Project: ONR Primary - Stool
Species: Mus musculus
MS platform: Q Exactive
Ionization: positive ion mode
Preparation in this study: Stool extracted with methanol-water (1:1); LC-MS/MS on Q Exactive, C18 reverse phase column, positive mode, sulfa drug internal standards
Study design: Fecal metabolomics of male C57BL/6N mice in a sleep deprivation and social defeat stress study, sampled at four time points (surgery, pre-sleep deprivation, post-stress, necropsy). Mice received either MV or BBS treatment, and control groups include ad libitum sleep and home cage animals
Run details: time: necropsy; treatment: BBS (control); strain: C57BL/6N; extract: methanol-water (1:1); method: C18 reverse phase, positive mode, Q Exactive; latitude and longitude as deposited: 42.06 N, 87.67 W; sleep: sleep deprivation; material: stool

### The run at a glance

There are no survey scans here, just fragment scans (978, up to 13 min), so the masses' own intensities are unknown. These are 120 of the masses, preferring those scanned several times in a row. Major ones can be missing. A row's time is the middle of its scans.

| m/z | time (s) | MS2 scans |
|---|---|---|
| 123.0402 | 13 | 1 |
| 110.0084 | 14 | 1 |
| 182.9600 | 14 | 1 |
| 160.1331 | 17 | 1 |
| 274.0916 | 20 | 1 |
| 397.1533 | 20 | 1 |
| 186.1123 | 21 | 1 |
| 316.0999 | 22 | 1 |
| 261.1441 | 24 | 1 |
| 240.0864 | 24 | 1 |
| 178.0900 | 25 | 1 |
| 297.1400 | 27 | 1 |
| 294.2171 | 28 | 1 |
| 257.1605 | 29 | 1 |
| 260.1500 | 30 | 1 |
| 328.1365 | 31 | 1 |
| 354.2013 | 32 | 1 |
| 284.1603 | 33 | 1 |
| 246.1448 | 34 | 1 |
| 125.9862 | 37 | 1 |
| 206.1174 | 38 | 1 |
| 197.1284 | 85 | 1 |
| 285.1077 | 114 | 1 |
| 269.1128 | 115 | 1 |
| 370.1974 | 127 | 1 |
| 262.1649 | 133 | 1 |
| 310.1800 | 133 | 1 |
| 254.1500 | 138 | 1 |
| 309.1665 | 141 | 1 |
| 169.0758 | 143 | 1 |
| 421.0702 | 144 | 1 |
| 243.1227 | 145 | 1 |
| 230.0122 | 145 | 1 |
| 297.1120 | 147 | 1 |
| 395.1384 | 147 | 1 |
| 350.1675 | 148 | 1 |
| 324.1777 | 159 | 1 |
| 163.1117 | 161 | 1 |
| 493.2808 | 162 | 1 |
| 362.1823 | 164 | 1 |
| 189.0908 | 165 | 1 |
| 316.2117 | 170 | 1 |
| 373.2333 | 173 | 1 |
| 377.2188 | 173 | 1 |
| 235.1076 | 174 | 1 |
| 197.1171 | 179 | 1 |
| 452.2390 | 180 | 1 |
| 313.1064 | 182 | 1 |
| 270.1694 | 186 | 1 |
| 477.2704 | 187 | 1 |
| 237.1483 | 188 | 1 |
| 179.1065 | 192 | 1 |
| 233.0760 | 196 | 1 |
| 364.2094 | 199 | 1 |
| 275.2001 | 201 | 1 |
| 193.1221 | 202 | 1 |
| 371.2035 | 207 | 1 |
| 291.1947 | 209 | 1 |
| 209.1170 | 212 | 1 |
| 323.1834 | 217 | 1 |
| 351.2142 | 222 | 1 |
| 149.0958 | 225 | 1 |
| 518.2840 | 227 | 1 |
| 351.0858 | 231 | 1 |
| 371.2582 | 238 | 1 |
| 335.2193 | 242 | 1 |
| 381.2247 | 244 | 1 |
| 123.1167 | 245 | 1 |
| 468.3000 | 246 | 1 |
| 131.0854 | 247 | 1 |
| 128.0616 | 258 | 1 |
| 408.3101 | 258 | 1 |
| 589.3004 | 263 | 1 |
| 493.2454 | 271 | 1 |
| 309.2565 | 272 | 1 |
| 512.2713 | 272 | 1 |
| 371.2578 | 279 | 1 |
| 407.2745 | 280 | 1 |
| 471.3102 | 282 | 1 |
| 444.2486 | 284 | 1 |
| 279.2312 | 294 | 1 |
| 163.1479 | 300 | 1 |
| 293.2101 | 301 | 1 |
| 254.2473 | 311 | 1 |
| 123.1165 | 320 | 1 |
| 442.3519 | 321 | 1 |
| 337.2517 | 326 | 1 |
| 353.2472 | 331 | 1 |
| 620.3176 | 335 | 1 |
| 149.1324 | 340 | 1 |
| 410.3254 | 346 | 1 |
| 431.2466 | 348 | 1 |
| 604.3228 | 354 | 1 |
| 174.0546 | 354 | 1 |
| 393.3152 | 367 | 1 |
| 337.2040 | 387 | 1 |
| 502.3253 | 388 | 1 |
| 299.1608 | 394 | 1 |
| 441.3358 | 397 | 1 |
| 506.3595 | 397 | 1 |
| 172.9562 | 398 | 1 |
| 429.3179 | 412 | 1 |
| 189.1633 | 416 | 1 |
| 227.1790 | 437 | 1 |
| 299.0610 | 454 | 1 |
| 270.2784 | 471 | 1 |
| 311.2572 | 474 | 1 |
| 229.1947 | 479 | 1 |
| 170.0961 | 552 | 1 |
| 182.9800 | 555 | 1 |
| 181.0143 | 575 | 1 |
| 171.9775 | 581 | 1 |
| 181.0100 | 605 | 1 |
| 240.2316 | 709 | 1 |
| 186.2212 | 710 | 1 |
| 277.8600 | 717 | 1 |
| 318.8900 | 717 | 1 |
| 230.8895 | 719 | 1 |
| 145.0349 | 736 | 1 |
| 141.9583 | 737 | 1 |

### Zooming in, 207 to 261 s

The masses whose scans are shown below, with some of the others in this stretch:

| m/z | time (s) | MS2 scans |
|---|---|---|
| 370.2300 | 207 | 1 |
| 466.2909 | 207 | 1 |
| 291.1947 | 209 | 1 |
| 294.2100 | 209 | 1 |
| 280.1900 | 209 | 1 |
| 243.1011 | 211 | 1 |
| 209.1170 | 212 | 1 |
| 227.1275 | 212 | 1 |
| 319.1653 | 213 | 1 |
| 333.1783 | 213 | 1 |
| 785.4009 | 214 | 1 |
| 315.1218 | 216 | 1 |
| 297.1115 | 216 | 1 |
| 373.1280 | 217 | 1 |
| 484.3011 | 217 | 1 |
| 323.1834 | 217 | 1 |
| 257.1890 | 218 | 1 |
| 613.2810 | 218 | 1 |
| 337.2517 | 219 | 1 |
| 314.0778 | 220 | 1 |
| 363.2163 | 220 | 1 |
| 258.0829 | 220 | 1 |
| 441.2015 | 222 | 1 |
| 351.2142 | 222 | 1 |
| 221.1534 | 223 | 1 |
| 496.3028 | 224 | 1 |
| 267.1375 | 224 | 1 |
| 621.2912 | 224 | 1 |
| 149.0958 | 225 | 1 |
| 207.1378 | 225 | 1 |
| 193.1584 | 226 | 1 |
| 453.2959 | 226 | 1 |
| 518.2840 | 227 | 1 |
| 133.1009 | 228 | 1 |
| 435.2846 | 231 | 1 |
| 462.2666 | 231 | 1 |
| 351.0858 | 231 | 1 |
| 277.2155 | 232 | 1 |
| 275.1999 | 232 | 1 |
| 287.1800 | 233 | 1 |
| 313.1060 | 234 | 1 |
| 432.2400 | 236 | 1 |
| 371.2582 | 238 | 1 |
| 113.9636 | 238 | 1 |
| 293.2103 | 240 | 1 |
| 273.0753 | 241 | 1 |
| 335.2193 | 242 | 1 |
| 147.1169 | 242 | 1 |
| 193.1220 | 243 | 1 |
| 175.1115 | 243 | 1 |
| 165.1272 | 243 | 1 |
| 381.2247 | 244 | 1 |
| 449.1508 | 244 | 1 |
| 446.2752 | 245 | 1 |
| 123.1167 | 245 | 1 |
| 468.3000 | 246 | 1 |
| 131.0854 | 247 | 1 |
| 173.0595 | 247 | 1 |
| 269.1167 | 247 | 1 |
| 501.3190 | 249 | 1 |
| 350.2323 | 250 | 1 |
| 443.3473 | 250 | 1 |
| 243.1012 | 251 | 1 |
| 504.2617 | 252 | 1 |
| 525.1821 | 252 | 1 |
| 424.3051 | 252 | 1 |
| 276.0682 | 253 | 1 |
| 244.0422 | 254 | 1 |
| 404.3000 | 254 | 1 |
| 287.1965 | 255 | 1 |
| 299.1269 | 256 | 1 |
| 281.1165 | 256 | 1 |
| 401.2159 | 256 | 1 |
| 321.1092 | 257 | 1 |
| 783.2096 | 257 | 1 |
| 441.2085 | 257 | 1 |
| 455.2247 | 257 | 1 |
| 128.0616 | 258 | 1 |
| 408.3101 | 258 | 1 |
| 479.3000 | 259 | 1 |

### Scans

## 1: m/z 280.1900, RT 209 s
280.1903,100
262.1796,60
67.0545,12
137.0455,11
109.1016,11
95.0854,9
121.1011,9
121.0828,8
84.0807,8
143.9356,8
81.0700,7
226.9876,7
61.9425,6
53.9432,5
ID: Composition C16H26NO3+; not identified further. Confidence 0.99.
Peak formulas, by exact mass: 280.1903 C16H26NO3+ precursor; 262.1796 C16H24NO2+ loss of H2O; 121.1011 C9H13+ loss of C7H13NO3; 109.1016 C8H13+ loss of C8H13NO3; 95.0854 C7H11+ loss of C9H15NO3; 84.0807 C5H10N+ loss of C11H16O3; 81.0700 C6H9+ loss of C10H17NO3; 67.0545 C5H7+
Candidates for C16H25NO3 [M+H]+, with the chance of each: CC1CC2CC(=O)C3CCCN4CCC(O)C2(O)C34C1: 0.06; CC1CC2CC34C(O)CCCN3CCCC2(O)C(=O)C14: 0.04; Pyreudione E, CCCCCCCC(O)=C1C(=O)C2CCCCN2C1=O: 0.03; something else: 0.87

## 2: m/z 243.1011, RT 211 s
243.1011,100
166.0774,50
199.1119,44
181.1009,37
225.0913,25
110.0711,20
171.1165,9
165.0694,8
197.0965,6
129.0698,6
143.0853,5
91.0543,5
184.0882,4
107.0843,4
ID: Composition C15H15O3+; not identified further. Confidence 1.00. Likely class: Benzene and substituted derivatives.
Peak formulas, by exact mass: 243.1011 C15H15O3+ precursor; 225.0913 C15H13O2+ loss of H2O; 199.1119 C14H15O+ loss of CO2; 197.0965 C14H13O+ loss of CH2O2; 181.1009 C14H13+ loss of CH2O3; 171.1165 C13H15+ loss of C2O3; 166.0774 C13H10+•; 165.0694 C13H9+ loss of C2H6O3; 143.0853 C11H11+ loss of C4H4O3; 129.0698 C10H9+ loss of C5H6O3; 91.0543 C7H7+ loss of C8H8O3

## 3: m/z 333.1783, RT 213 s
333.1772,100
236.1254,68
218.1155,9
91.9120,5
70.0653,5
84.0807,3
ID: Likely formula C16H26N2O4 ([M+Na]+, ion C16H26N2NaO4+). Confidence 0.91.
Peak formulas, by exact mass: 333.1772 C16H26N2NaO4+ precursor; 236.1254 C11H19NNaO3+ loss of C5H7NO; 218.1155 C11H17NNaO2+ loss of C5H9NO2; 84.0807 C5H10N+; 70.0653 C4H8N+

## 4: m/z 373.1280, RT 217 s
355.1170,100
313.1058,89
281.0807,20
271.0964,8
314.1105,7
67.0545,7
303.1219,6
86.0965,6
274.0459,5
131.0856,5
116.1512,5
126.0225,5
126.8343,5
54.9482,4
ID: Likely formula C20H20O7 ([M+H]+, ion C20H21O7+). Confidence 0.86.
Peak formulas, by exact mass: 355.1170 C20H19O6+ loss of H2O; 313.1058 C18H17O5+ loss of C2H4O2; 303.1219 C17H19O5+ loss of C3H2O2; 281.0807 C17H13O4+ loss of C3H8O3; 271.0964 C16H15O4+ loss of C4H6O3; 131.0856 C10H11+; 67.0545 C5H7+

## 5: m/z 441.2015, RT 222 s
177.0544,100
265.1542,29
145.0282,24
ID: Putatively Diferuloyl putrescine (C24H28N2O6, [M+H]+): COc1cc(C=CC(=O)NCCCCNC(=O)C=Cc2ccc(O)c(OC)c2)ccc1O No standard was run, so an isomer is possible. (Benzenoids / Phenols).
Peak formulas, by exact mass: 265.1542 C14H21N2O3+ from *NCCCCNC(=O)C=Cc1ccc(O)c(OC)c1; 177.0544 C10H9O3+ feruloyl acylium; 145.0282 C9H5O2+

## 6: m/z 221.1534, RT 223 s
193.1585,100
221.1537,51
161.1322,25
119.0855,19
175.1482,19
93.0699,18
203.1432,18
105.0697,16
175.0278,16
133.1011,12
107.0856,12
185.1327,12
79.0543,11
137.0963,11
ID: Composition C14H21O2+; not identified further. Confidence 1.00.
Peak formulas, by exact mass: 221.1537 C14H21O2+ precursor; 203.1432 C14H19O+ loss of H2O; 193.1585 C13H21O+ loss of CO; 185.1327 C14H17+ loss of 2 H2O; 175.1482 C13H19+ loss of CH2O2; 161.1322 C12H17+ loss of C2H4O2; 137.0963 C9H13O+ loss of C5H8O; 133.1011 C10H13+ loss of C4H8O2; 119.0855 C9H11+ loss of C5H10O2; 107.0856 C8H11+ loss of C6H10O2; 105.0697 C8H9+ loss of C6H12O2; 93.0699 C7H9+ loss of C7H12O2; 79.0543 C6H7+ loss of C8H14O2

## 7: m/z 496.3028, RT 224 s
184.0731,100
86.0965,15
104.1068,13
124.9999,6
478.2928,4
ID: [M+H]+ of PC 15:0, C23H46NO8P. Confidence 0.95.
Peak formulas, by exact mass: 478.2928 C23H45NO7P+ loss of H2O; 184.0731 C5H15NO4P+; 124.9999 C2H6O4P+; 104.1068 C5H14NO+; 86.0965 C5H12N+

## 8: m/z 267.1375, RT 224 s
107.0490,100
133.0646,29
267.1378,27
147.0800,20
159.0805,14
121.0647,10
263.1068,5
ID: Composition C18H19O2+; not identified further. Confidence 1.00.
Peak formulas, by exact mass: 267.1378 C18H19O2+ precursor; 159.0805 C11H11O+ loss of C7H8O; 147.0800 C10H11O+ loss of C8H8O; 133.0646 C9H9O+ loss of C9H10O; 121.0647 C8H9O+ loss of C10H10O; 107.0490 C7H7O+ loss of C11H12O

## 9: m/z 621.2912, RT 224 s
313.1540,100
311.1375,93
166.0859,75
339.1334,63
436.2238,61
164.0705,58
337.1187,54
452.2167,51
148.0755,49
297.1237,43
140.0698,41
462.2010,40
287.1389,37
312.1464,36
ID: Likely formula C33H40N4O8 ([M+H]+, ion C33H41N4O8+). Confidence 0.97. Likely class: Tetrapyrroles and derivatives.
Peak formulas, by exact mass: 462.2010 C26H28N3O5+ loss of C7H13NO3; 452.2167 C25H30N3O5+ loss of C8H11NO3; 339.1334 C19H19N2O4+; 337.1187 C19H17N2O4+; 313.1540 C18H21N2O3+; 312.1464 C18H20N2O3+•; 311.1375 C18H19N2O3+; 297.1237 C17H17N2O3+; 287.1389 C16H19N2O3+; 166.0859 C9H12NO2+; 164.0705 C9H10NO2+; 148.0755 C9H10NO+; 140.0698 C7H10NO2+

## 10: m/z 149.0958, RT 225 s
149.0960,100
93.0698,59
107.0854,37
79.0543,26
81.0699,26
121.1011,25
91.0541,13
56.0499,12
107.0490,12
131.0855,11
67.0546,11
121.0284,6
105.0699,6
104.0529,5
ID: Composition C10H13O+; not identified further. Confidence 1.00.
Peak formulas, by exact mass: 149.0960 C10H13O+ precursor; 131.0855 C10H11+ loss of H2O; 121.1011 C9H13+ loss of CO; 107.0854 C8H11+ loss of C2H2O; 107.0490 C7H7O+ loss of C3H6; 105.0699 C8H9+ loss of C2H4O; 93.0698 C7H9+ loss of C3H4O; 91.0541 C7H7+ loss of C3H6O; 81.0699 C6H9+ loss of C4H4O; 79.0543 C6H7+ loss of C4H6O; 67.0546 C5H7+ loss of C5H6O

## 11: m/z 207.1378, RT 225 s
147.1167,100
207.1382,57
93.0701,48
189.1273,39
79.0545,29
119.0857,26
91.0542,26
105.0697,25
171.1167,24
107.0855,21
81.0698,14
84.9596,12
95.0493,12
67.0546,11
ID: Composition C13H19O2+; not identified further. Confidence 1.00.
Peak formulas, by exact mass: 207.1382 C13H19O2+ precursor; 189.1273 C13H17O+ loss of H2O; 171.1167 C13H15+ loss of 2 H2O; 147.1167 C11H15+ loss of C2H4O2; 119.0857 C9H11+ loss of C4H8O2; 107.0855 C8H11+ loss of C5H8O2; 105.0697 C8H9+ loss of C5H10O2; 95.0493 C6H7O+ loss of C7H12O; 93.0701 C7H9+ loss of C6H10O2; 91.0542 C7H7+ loss of C6H12O2; 81.0698 C6H9+ loss of C7H10O2; 79.0545 C6H7+ loss of C7H12O2; 67.0546 C5H7+ loss of C8H12O2

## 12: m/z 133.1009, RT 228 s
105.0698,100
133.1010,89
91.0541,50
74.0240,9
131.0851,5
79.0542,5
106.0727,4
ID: Composition C10H13+; not identified further. Confidence 1.00.
Peak formulas, by exact mass: 133.1010 C10H13+ precursor; 105.0698 C8H9+ loss of C2H4; 91.0541 C7H7+ loss of C3H6; 79.0542 C6H7+ loss of C4H6

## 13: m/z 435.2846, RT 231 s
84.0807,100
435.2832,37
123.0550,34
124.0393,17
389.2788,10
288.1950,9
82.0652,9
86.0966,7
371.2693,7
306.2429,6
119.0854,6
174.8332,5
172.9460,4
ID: Composition C24H39N2O5+; not identified further. Confidence 0.97.
Peak formulas, by exact mass: 435.2832 C24H39N2O5+ precursor; 389.2788 C23H37N2O3+ loss of CH2O2; 371.2693 C23H35N2O2+ loss of CH2O2 + H2O; 306.2429 C19H32NO2+ loss of C5H7NO3; 288.1950 C18H26NO2+ loss of C6H13NO3; 124.0393 C6H6NO2+; 123.0550 C6H7N2O+; 119.0854 C9H11+; 86.0966 C5H12N+; 84.0807 C5H10N+; 82.0652 C5H8N+

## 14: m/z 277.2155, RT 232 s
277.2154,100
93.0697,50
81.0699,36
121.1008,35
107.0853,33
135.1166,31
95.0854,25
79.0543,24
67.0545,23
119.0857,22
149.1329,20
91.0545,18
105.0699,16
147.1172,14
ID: Composition C18H29O2+; not identified further. Confidence 1.00.
Peak formulas, by exact mass: 277.2154 C18H29O2+ precursor; 149.1329 C11H17+ loss of C7H12O2; 147.1172 C11H15+ loss of C7H14O2; 135.1166 C10H15+ loss of C8H14O2; 121.1008 C9H13+ loss of C9H16O2; 119.0857 C9H11+ loss of C9H18O2; 107.0853 C8H11+ loss of C10H18O2; 105.0699 C8H9+ loss of C10H20O2; 95.0854 C7H11+ loss of C11H18O2; 93.0697 C7H9+ loss of C11H20O2; 91.0545 C7H7+ loss of C11H22O2; 81.0699 C6H9+ loss of C12H20O2; 79.0543 C6H7+ loss of C12H22O2; 67.0545 C5H7+

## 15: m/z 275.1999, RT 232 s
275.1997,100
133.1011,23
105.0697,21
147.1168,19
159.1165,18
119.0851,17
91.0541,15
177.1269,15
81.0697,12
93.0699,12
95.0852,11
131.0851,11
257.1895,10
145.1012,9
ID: Composition C18H27O2+; not identified further. Confidence 1.00. Likely class: Fatty Acyls.
Peak formulas, by exact mass: 275.1997 C18H27O2+ precursor; 257.1895 C18H25O+ loss of H2O; 177.1269 C12H17O+ loss of C6H10O; 159.1165 C12H15+ loss of C6H12O2; 147.1168 C11H15+ loss of C7H12O2; 145.1012 C11H13+ loss of C7H14O2; 133.1011 C10H13+ loss of C8H14O2; 131.0851 C10H11+ loss of C8H16O2; 119.0851 C9H11+ loss of C9H16O2; 105.0697 C8H9+ loss of C10H18O2; 95.0852 C7H11+ loss of C11H16O2; 93.0699 C7H9+ loss of C11H18O2; 91.0541 C7H7+ loss of C11H20O2; 81.0697 C6H9+ loss of C12H18O2

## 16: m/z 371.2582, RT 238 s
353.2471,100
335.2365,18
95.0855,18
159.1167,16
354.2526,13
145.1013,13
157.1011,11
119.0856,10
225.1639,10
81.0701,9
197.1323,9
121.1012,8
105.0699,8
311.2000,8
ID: Composition C24H35O3+; not identified further. Confidence 1.00. Likely class: Steroids and steroid derivatives.
Peak formulas, by exact mass: 353.2471 C24H33O2+ loss of H2O; 335.2365 C24H31O+ loss of 2 H2O; 311.2000 C21H27O2+ loss of C3H8O; 225.1639 C17H21+ loss of C7H14O3; 197.1323 C15H17+ loss of C9H18O3; 159.1167 C12H15+; 157.1011 C12H13+; 145.1013 C11H13+; 121.1012 C9H13+; 119.0856 C9H11+; 105.0699 C8H9+; 95.0855 C7H11+; 81.0701 C6H9+

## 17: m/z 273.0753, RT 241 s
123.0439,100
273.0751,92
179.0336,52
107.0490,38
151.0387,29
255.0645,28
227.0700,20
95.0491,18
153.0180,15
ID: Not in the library, but it fragments like Dihydrodaidzein (O=C1c2ccc(O)cc2OCC1c1ccc(O)cc1) offset by +15.9949 = +O. That gives C15H12O5 ([M+H]+). Probably an extra oxygen (hydroxylated or oxidized form); the site is not known. The formula is firmer than the structure.
Peak formulas, by exact mass: 273.0751 C15H13O5+ precursor; 255.0645 C15H11O4+ loss of H2O; 227.0700 C14H11O3+ loss of CH2O2; 179.0336 C9H7O4+ loss of C6H6O; 153.0180 C7H5O4+ loss of C8H8O; 151.0387 C8H7O3+ loss of C7H6O2; 123.0439 C7H7O2+ loss of C8H6O3; 107.0490 C7H7O+ loss of C8H6O4; 95.0491 C6H7O+ loss of C9H6O4

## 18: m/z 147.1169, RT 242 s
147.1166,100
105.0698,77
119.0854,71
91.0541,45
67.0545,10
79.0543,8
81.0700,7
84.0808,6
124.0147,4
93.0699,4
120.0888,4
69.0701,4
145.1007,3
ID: Composition C11H15+; not identified further. Confidence 1.00.
Peak formulas, by exact mass: 147.1166 C11H15+ precursor; 119.0854 C9H11+ loss of C2H4; 105.0698 C8H9+ loss of C3H6; 93.0699 C7H9+ loss of C4H6; 91.0541 C7H7+ loss of C4H8; 81.0700 C6H9+ loss of C5H6; 79.0543 C6H7+ loss of C5H8; 69.0701 C5H9+ loss of C6H6; 67.0545 C5H7+ loss of C6H8

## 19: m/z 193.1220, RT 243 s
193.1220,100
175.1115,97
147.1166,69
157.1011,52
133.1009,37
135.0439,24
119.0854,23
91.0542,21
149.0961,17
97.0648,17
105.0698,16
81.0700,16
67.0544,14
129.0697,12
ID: Composition C12H17O2+; not identified further. Confidence 1.00.
Peak formulas, by exact mass: 193.1220 C12H17O2+ precursor; 175.1115 C12H15O+ loss of H2O; 157.1011 C12H13+ loss of 2 H2O; 149.0961 C10H13O+ loss of C2H4O; 147.1166 C11H15+ loss of CH2O2; 135.0439 C8H7O2+ loss of C4H10; 133.1009 C10H13+ loss of C2H4O2; 129.0697 C10H9+; 119.0854 C9H11+ loss of C3H6O2; 105.0698 C8H9+ loss of C4H8O2; 97.0648 C6H9O+ loss of C6H8O; 91.0542 C7H7+ loss of C5H10O2; 81.0700 C6H9+ loss of C6H8O2; 67.0544 C5H7+ loss of C7H10O2

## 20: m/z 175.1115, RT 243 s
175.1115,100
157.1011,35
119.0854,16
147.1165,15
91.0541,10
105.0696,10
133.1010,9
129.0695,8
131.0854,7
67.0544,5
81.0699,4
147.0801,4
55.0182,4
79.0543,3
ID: Composition C12H15O+; not identified further. Confidence 1.00.
Peak formulas, by exact mass: 175.1115 C12H15O+ precursor; 157.1011 C12H13+ loss of H2O; 147.1165 C11H15+ loss of CO; 147.0801 C10H11O+ loss of C2H4; 133.1010 C10H13+ loss of C2H2O; 131.0854 C10H11+ loss of C2H4O; 129.0695 C10H9+ loss of C2H6O; 119.0854 C9H11+ loss of C3H4O; 105.0696 C8H9+ loss of C4H6O; 91.0541 C7H7+ loss of C5H8O; 81.0699 C6H9+ loss of C6H6O; 79.0543 C6H7+ loss of C6H8O; 67.0544 C5H7+ loss of C7H8O; 55.0182 C3H3O+ loss of C9H12

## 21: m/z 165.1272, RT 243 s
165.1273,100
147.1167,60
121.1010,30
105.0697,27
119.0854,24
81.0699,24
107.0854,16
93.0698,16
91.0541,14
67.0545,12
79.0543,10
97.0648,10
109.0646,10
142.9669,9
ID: Composition C11H17O+; not identified further. Confidence 1.00. Likely class: Organooxygen compounds.
Peak formulas, by exact mass: 165.1273 C11H17O+ precursor; 147.1167 C11H15+ loss of H2O; 121.1010 C9H13+ loss of C2H4O; 119.0854 C9H11+ loss of C2H6O; 109.0646 C7H9O+ loss of C4H8; 107.0854 C8H11+ loss of C3H6O; 105.0697 C8H9+ loss of C3H8O; 97.0648 C6H9O+ loss of C5H8; 93.0698 C7H9+ loss of C4H8O; 91.0541 C7H7+ loss of C4H10O; 81.0699 C6H9+ loss of C5H8O; 79.0543 C6H7+ loss of C5H10O; 67.0545 C5H7+ loss of C6H10O

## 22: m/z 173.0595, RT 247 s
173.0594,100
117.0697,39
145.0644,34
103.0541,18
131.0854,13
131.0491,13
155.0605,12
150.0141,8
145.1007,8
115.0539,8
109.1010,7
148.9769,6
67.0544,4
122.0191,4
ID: Composition C11H9O2+; not identified further. Confidence 1.00.
Peak formulas, by exact mass: 173.0594 C11H9O2+ precursor; 145.0644 C10H9O+ loss of CO; 131.0491 C9H7O+ loss of C2H2O; 117.0697 C9H9+ loss of C2O2; 115.0539 C9H7+ loss of C2H2O2; 103.0541 C8H7+ loss of C3H2O2

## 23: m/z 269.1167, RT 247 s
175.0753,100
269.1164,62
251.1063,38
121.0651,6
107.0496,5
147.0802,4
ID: Composition C17H17O3+; not identified further. Confidence 1.00.
Peak formulas, by exact mass: 269.1164 C17H17O3+ precursor; 251.1063 C17H15O2+ loss of H2O; 175.0753 C11H11O2+ loss of C6H6O; 147.0802 C10H11O+ loss of C7H6O2; 121.0651 C8H9O+ loss of C9H8O2; 107.0496 C7H7O+ loss of C10H10O2

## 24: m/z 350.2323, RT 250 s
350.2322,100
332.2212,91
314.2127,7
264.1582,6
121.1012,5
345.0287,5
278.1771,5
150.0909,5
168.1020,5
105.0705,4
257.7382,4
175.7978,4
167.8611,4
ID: Composition C20H32NO4+; not identified further. Confidence 1.00.
Peak formulas, by exact mass: 350.2322 C20H32NO4+ precursor; 332.2212 C20H30NO3+ loss of H2O; 264.1582 C15H22NO3+ loss of C5H10O; 168.1020 C9H14NO2+ loss of C11H18O2; 150.0909 C9H12NO+; 121.1012 C9H13+; 105.0705 C8H9+

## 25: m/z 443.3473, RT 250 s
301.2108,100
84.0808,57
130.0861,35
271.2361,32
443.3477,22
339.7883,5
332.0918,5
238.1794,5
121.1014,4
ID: Likely formula C24H46N2O5 ([M+H]+, ion C24H47N2O5+). Confidence 0.81. Likely class: Carboxylic acids and derivatives.
Peak formulas, by exact mass: 443.3477 C24H47N2O5+ precursor; 301.2108 C15H29N2O4+ loss of C9H18O; 238.1794 C14H24NO2+; 130.0861 C6H12NO2+; 121.1014 C9H13+; 84.0808 C5H10N+

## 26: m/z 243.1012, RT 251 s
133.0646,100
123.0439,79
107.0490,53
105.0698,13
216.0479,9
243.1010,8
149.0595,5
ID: Level 2: Equol | C15H14O3 | [M+H]+ | Oc1ccc(C2COc3cc(O)ccc3C2)cc1. Class: Isoflavonoids.
Peak formulas, by exact mass: 243.1010 C15H15O3+ precursor; 149.0595 C9H9O2+ from *C1COc2cc(O)ccc2C1; 133.0646 C9H9O+ loss of C6H6O2; 123.0439 C7H7O2+ loss of C8H8O; 107.0490 C7H7O+ hydroxybenzyl; 105.0698 C8H9+ loss of C7H6O3

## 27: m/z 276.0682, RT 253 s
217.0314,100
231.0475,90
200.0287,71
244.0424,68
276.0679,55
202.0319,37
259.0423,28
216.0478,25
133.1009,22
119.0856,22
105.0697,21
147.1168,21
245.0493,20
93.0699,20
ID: Composition C14H14NO3S+; not identified further. Confidence 0.90.
Peak formulas, by exact mass: 276.0679 C14H14NO3S+ precursor; 259.0423 C14H11O3S+ loss of NH3; 245.0493 C13H11NO2S+•; 244.0424 C13H10NO2S+ loss of CH4O; 231.0475 C13H11O2S+ loss of CH3NO; 217.0314 C12H9O2S+ loss of C2H5NO; 216.0478 C12H10NOS+ loss of C2H4O2; 202.0319 C11H8NOS+ loss of C3H6O2; 200.0287 C12H8OS+•; 119.0856 C9H11+ loss of C5H3NO3S; 105.0697 C8H9+ loss of C6H5NO3S; 93.0699 C7H9+ loss of C7H5NO3S

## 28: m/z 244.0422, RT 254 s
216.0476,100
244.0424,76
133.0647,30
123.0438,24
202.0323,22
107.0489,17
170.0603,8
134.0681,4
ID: Tentative composition C13H10NO2S+. Confidence 0.78.
Peak formulas, by exact mass: 244.0424 C13H10NO2S+ precursor; 216.0476 C12H10NOS+ loss of CO; 202.0323 C11H8NOS+ loss of C2H2O; 170.0603 C11H8NO+ loss of C2H2OS; 123.0438 C7H7O2+ loss of C6H3NS; 107.0489 C7H7O+ loss of C6H3NOS

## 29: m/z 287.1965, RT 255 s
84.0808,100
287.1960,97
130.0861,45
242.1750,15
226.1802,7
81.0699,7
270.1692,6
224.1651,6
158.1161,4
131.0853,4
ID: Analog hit: Lys-C8:0 | CCCCCCCC(=O)NC(CCCCN)C(=O)O | [M+H]+ | delta +13.9793 | +O -H2. Likely C14H26N2O4, observed as [M+H]+. The link is tentative.
Peak formulas, by exact mass: 287.1960 C14H27N2O4+ precursor; 270.1692 C14H24NO4+ loss of NH3; 242.1750 C13H24NO3+ loss of CH3NO; 224.1651 C13H22NO2+ loss of CH5NO2; 131.0853 C10H11+; 130.0861 C6H12NO2+ loss of C8H15NO2; 84.0808 C5H10N+

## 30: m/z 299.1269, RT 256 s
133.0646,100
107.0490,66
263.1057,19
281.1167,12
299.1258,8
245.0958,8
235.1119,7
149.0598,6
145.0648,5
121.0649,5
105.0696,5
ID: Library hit: Enterolactone; C18H18O4; [M+H]+; O=C1OCC(Cc2cccc(O)c2)C1Cc1cccc(O)c1. Regioisomers cannot be ruled out by MS2. (Lignans, neolignans and related compounds > Furanoid lignans).
Peak formulas, by exact mass: 299.1258 C18H19O4+ precursor; 281.1167 C18H17O3+ loss of H2O; 263.1057 C18H15O2+ loss of 2 H2O; 245.0958 C18H13O+ loss of 3 H2O; 235.1119 C17H15O+ loss of CH2O2 + H2O; 149.0598 C9H9O2+ loss of C9H10O2; 145.0648 C10H9O+ loss of C8H10O3; 133.0646 C9H9O+ loss of C9H10O3; 121.0649 C8H9O+ loss of C10H10O3; 107.0490 C7H7O+ from *Cc1cccc(O)c1; 105.0696 C8H9+ loss of C10H10O4

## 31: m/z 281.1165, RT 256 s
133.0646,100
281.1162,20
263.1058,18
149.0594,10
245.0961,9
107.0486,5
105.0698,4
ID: Elutes with scan 30, and the two masses fit one molecule, C18H18O4, as [M+H]+ there and [M+H-H2O]+ here. That would make the ion C18H17O3+.
Peak formulas, by exact mass: 281.1162 C18H17O3+ precursor; 263.1058 C18H15O2+ loss of H2O; 245.0961 C18H13O+ loss of 2 H2O; 149.0594 C9H9O2+ loss of C9H8O; 133.0646 C9H9O+ loss of C9H8O2; 107.0486 C7H7O+ loss of C11H10O2; 105.0698 C8H9+ loss of C10H8O3

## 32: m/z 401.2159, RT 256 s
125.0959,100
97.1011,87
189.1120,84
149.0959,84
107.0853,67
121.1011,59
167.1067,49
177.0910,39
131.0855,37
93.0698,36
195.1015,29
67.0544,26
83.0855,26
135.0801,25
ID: Likely formula C20H32O8 ([M+H]+, ion C20H33O8+). Confidence 0.92.
Peak formulas, by exact mass: 195.1015 C11H15O3+; 189.1120 C9H17O4+; 177.0910 C11H13O2+; 167.1067 C10H15O2+; 149.0959 C10H13O+; 135.0801 C9H11O+; 131.0855 C10H11+; 125.0959 C8H13O+; 121.1011 C9H13+; 107.0853 C8H11+; 97.1011 C7H13+; 93.0698 C7H9+; 83.0855 C6H11+; 67.0544 C5H7+

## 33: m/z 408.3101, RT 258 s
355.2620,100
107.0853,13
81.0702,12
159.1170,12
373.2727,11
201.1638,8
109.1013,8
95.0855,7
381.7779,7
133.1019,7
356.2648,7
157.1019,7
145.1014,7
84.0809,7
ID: Composition C24H42NO4+; not identified further. Confidence 1.00. Likely class: Steroids and steroid derivatives.
Peak formulas, by exact mass: 373.2727 C24H37O3+ loss of H2O + NH3; 355.2620 C24H35O2+ loss of 2 H2O + NH3; 201.1638 C15H21+; 159.1170 C12H15+; 157.1019 C12H13+; 145.1014 C11H13+; 133.1019 C10H13+; 109.1013 C8H13+; 107.0853 C8H11+; 95.0855 C7H11+; 81.0702 C6H9+

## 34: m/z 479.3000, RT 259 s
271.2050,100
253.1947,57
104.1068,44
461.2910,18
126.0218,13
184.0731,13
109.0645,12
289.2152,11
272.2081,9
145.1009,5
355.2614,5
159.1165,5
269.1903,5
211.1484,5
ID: Likely formula C27H42O7 ([M+H]+, ion C27H43O7+). Confidence 0.93. Likely class: Steroids and steroid derivatives.
Peak formulas, by exact mass: 461.2910 C27H41O6+ loss of H2O; 355.2614 C24H35O2+ loss of C3H8O5; 289.2152 C19H29O2+ loss of C8H14O5; 271.2050 C19H27O+; 269.1903 C19H25O+; 253.1947 C19H25+; 211.1484 C16H19+; 159.1165 C12H15+; 145.1009 C11H13+; 109.0645 C7H9O+

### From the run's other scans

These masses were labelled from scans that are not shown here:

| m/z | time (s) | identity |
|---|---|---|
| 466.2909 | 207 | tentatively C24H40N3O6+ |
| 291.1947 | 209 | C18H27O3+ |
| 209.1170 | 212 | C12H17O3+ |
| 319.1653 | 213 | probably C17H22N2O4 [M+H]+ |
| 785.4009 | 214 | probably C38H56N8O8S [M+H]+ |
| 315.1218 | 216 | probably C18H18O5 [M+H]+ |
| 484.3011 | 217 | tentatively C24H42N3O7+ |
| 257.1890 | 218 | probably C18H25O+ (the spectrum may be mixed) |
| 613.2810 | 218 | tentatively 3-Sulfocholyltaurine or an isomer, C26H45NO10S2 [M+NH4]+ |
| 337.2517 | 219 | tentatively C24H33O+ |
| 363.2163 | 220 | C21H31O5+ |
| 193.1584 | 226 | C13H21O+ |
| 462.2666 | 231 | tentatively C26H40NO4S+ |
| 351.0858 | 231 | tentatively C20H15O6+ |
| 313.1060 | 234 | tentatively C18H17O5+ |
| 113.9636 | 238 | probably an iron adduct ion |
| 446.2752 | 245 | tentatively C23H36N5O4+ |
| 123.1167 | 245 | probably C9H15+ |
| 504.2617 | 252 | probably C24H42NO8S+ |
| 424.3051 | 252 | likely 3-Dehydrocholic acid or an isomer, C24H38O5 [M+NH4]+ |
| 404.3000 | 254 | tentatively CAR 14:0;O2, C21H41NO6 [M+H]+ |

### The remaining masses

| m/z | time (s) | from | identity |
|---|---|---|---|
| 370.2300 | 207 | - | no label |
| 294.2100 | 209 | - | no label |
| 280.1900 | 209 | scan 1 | C16H26NO3+ |
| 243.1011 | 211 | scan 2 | C15H15O3+ |
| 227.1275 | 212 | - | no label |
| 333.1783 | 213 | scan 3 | probably C16H26N2O4 [M+Na]+ |
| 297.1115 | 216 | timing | probably [M+H-H2O]+ of the molecule that gives 315.1218 (C18H18O5) |
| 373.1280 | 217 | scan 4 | probably C20H20O7 [M+H]+ |
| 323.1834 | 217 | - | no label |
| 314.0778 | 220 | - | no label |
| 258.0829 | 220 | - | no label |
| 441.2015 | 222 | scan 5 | putatively Diferuloyl putrescine, C24H28N2O6 [M+H]+ |
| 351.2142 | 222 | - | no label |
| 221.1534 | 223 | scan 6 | C14H21O2+ |
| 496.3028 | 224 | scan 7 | PC 15:0, C23H46NO8P [M+H]+ |
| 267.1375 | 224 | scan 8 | C18H19O2+ |
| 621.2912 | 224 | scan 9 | probably C33H40N4O8 [M+H]+ |
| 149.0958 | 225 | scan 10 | C10H13O+ |
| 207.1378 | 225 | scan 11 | C13H19O2+ |
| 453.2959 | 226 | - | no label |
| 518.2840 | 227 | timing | probably [M+Na]+ of the molecule that gives 496.3028 (PC 15:0) |
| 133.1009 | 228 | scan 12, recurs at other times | C10H13+ (perhaps background, or a peak's tail) |
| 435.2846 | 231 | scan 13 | C24H39N2O5+ |
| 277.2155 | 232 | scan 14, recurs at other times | C18H29O2+ (perhaps background, or a peak's tail) |
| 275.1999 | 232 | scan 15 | C18H27O2+ |
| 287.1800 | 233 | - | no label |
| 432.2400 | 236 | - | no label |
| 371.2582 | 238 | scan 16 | C24H35O3+ |
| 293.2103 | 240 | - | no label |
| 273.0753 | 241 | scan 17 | probably C15H12O5 [M+H]+ |
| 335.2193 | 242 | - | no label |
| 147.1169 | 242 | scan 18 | C11H15+ |
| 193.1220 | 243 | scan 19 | C12H17O2+ |
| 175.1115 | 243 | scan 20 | C12H15O+ |
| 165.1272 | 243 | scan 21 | C11H17O+ |
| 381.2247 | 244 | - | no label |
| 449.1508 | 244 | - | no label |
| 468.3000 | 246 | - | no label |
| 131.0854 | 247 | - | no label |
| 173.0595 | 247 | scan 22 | C11H9O2+ |
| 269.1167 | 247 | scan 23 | C17H17O3+ |
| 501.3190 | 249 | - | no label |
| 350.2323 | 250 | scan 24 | C20H32NO4+ |
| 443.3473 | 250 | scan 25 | probably C24H46N2O5 [M+H]+ |
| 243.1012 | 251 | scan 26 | putatively Equol, C15H14O3 [M+H]+ |
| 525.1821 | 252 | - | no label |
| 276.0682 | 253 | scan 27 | C14H14NO3S+ |
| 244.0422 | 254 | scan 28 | tentatively C13H10NO2S+ |
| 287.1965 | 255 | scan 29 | probably C14H26N2O4 [M+H]+ |
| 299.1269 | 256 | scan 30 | putatively Enterolactone, C18H18O4 [M+H]+ |
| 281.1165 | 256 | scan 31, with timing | probably [M+H-H2O]+ of the molecule that gives 299.1269 (putatively Enterolactone) |
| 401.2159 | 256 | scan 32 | probably C20H32O8 [M+H]+ |
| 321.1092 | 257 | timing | probably [M+Na]+ of the molecule that gives 299.1269 (putatively Enterolactone) |
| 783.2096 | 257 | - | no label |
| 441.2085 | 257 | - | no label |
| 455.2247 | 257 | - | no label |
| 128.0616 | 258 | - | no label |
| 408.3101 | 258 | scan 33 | C24H42NO4+ |
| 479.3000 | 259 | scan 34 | probably C27H42O7 [M+H]+ |

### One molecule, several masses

- At 216 s, 2 masses probably come from one molecule, C18H18O5: 315.1218 [M+H]+ and 297.1115 [M+H-H2O]+.
- At 224 s, 2 masses probably come from one molecule, PC 15:0 (C23H46NO8P): 496.3028 [M+H]+ and 518.2840 [M+Na]+.
- At 256 s, 3 masses probably come from one molecule, putatively Enterolactone (C18H18O4): 299.1269 [M+H]+, 321.1092 [M+Na]+ and 281.1165 [M+H-H2O]+.